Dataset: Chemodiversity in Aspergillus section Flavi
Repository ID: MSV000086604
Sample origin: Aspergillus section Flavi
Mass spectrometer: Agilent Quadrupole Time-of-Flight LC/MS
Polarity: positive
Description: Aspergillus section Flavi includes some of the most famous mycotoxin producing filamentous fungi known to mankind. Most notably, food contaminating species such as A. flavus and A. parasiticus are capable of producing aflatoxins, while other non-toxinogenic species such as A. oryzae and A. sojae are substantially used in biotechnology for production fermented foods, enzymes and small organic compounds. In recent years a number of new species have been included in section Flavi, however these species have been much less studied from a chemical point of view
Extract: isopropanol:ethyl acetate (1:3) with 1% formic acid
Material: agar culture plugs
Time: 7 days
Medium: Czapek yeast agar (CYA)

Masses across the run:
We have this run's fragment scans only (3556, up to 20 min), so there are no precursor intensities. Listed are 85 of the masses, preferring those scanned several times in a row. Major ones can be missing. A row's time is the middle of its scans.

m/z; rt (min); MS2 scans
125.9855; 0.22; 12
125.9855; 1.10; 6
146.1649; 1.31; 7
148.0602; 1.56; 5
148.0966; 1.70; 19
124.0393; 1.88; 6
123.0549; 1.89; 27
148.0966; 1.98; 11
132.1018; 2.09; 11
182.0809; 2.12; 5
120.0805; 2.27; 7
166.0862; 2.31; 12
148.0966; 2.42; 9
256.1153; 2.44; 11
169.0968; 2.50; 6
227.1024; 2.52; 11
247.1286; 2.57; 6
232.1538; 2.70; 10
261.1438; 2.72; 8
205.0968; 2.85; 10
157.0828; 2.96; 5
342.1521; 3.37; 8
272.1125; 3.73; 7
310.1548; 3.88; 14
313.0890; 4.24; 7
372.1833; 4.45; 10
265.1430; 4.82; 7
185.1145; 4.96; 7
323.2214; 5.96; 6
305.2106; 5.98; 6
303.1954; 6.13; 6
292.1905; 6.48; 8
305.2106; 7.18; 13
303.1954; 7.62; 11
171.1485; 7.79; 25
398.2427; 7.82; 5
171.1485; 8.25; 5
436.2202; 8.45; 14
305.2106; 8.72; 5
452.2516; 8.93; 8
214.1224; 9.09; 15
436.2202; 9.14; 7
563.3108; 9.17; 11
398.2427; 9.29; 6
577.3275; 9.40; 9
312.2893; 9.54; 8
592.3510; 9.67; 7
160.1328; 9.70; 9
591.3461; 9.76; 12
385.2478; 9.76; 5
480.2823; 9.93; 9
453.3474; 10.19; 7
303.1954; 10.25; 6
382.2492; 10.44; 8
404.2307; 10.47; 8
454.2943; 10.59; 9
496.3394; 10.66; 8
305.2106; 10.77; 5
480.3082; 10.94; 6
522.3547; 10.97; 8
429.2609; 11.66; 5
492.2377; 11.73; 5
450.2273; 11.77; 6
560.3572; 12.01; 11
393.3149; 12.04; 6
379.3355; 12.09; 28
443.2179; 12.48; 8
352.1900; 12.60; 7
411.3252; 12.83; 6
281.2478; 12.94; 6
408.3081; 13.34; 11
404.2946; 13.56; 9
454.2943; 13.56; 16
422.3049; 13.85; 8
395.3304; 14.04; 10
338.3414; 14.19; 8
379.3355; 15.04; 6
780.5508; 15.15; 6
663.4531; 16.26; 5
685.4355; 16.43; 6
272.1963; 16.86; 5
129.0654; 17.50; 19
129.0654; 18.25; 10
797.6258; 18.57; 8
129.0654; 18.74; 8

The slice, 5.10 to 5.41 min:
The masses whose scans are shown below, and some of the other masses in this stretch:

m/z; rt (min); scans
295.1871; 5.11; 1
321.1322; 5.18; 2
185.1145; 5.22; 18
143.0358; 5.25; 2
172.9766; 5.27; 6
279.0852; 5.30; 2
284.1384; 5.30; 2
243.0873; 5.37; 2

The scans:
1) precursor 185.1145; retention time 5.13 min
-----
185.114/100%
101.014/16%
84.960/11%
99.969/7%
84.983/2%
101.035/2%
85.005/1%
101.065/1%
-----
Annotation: Likely inorganic or metal-containing ion. A better scan would help confirm this.

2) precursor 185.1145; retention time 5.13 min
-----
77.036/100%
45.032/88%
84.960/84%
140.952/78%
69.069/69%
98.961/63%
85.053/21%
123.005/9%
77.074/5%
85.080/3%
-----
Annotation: Composition C8H18NaO3+; not identified further. Another ion of the same compound would help confirm this.

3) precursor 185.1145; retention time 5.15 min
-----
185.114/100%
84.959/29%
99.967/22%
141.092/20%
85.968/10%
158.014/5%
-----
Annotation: Likely inorganic or metal-containing ion. A better scan would help confirm this.

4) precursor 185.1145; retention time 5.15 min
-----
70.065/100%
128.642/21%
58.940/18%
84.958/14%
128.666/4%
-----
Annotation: Likely inorganic or metal-containing ion. A better scan would help confirm this.

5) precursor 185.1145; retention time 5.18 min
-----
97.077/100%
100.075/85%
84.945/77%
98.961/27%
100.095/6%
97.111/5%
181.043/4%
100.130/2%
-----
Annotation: Likely inorganic or metal-containing ion. A better scan would help confirm this.

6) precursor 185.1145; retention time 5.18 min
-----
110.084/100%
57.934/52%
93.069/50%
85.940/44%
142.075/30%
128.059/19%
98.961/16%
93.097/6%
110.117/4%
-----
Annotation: Likely inorganic or metal-containing ion. A better scan would help confirm this.

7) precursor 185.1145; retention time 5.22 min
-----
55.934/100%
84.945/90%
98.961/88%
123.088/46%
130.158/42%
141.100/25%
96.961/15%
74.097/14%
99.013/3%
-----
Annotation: Likely inorganic or metal-containing ion. A better scan would help confirm this.

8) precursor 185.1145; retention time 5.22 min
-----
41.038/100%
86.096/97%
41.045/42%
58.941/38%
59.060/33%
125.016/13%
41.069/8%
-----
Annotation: No confident match or formula.

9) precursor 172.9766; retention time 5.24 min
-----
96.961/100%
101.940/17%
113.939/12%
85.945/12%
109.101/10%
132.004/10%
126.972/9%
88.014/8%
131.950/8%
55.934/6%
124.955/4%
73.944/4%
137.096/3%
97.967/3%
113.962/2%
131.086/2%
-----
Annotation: Likely inorganic or metal-containing ion.

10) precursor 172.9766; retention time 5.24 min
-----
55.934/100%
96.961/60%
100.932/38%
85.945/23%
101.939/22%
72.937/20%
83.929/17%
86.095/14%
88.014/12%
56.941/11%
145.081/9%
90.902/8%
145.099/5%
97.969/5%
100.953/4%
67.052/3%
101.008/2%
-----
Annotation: Likely inorganic or metal-containing ion.

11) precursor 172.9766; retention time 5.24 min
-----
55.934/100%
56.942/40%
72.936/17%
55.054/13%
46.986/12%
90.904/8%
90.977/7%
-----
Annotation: Likely inorganic or metal-containing ion.

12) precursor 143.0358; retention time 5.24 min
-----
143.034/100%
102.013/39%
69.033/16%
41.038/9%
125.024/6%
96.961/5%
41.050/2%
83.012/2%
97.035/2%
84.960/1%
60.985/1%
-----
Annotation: By mass alone: 41.038 C3H5+.

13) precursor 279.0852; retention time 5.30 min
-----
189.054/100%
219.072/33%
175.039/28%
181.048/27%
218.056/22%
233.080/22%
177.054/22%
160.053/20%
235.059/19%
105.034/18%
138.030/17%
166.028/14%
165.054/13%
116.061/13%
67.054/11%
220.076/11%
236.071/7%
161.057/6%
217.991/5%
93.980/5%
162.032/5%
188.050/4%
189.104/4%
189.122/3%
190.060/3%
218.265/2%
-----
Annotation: Best ion formula, uncertain: C14H15O6+.
Peaks: 67.054 C5H7+; 105.034 C7H5O+; 138.030 C7H6O3+•; 165.054 C9H9O3+; 175.039 C10H7O3+; 177.054 C10H9O3+; 181.048 C9H9O4+ (C5H6O2 lost); 189.054 C11H9O3+ (C3H6O3 lost); 218.056 C12H10O4+•; 233.080 C13H13O4+ (CH2O2 lost); 235.059 C12H11O5+ (C2H4O lost)
Ranked candidates for C14H14O6 [M+H]+: 3-(5,7-dimethoxy-4-oxochromen-2-yl)propanoic acid, COc1cc(OC)c2c(=O)cc(CCC(=O)O)oc2c1, p=0.23; not listed, p=0.77

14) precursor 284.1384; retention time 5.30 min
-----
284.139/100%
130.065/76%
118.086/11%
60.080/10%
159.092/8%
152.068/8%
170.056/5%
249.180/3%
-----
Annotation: [M+H]+ of C16H17N3O2: cyclo(L-Trp-L-Pro), O=C1NC(Cc2c[nH]c3ccccc23)C(=O)N2CCCC12, or an isomer much like it. Likely class: Carboxylic acids and derivatives.
Peaks: 60.080 C3H10N+; 118.086 C5H12NO2+; 130.065 C9H8N+; 159.092 C10H11N2+; 284.139 C16H18N3O2+ precursor

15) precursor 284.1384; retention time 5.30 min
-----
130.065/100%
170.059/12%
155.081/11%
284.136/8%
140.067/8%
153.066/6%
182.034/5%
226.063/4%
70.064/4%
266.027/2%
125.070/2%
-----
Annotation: [M+H]+ of C16H17N3O2. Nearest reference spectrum cyclo(L-Trp-L-Pro), O=C1NC(Cc2c[nH]c3ccccc23)C(=O)N2CCCC12; the fit is partial, so an isomer is as likely.
Peaks: 70.064 C4H8N+; 125.070 C6H9N2O+; 130.065 C9H8N+; 153.066 C7H9N2O2+; 155.081 C7H11N2O2+; 170.059 C11H8NO+; 284.136 C16H18N3O2+ precursor

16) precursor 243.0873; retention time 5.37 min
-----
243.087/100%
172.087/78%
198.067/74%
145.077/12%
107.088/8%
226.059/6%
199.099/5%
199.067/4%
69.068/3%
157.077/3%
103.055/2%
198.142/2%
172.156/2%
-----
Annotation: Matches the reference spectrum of lumichrome. Formula C12H10N4O2, ion [M+H]+, structure Cc1cc2nc3nc(O)nc(O)c3nc2cc1C.
Peaks: 145.077 C9H9N2+ (C3H2N2O2 lost); 172.087 C10H10N3+ (C2HNO2 lost); 243.087 C12H11N4O2+ precursor

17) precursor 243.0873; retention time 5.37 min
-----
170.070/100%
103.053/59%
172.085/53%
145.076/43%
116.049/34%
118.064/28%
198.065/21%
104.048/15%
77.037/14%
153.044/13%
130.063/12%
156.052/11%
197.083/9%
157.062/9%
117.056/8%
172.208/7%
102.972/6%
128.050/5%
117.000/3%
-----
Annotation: C12H10N4O2, seen as [M+H]+. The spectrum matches lumichrome, Cc1cc2nc3nc(O)nc(O)c3nc2cc1C (MSI level 2). (Organoheterocyclic compounds > Pteridines and derivatives).
Peaks: 103.053 C8H7+; 104.048 C7H6N+; 116.049 C8H6N+; 118.064 C8H8N+; 145.076 C9H9N2+ (C3H2N2O2 lost); 170.070 C10H8N3+ (C2H3NO2 lost); 198.065 C11H8N3O+ (CH3NO lost)

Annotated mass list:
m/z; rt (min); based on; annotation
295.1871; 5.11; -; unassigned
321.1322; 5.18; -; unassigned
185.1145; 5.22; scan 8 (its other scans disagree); unassigned
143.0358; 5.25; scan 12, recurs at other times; unassigned (perhaps background, or a peak's tail)
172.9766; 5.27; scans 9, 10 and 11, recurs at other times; probably an inorganic or metal-containing ion (perhaps background, or a peak's tail)
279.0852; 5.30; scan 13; tentatively C14H15O6+
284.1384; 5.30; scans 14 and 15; cyclo(L-Trp-L-Pro) or an isomer, C16H17N3O2 [M+H]+
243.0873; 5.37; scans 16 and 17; putatively lumichrome, C12H10N4O2 [M+H]+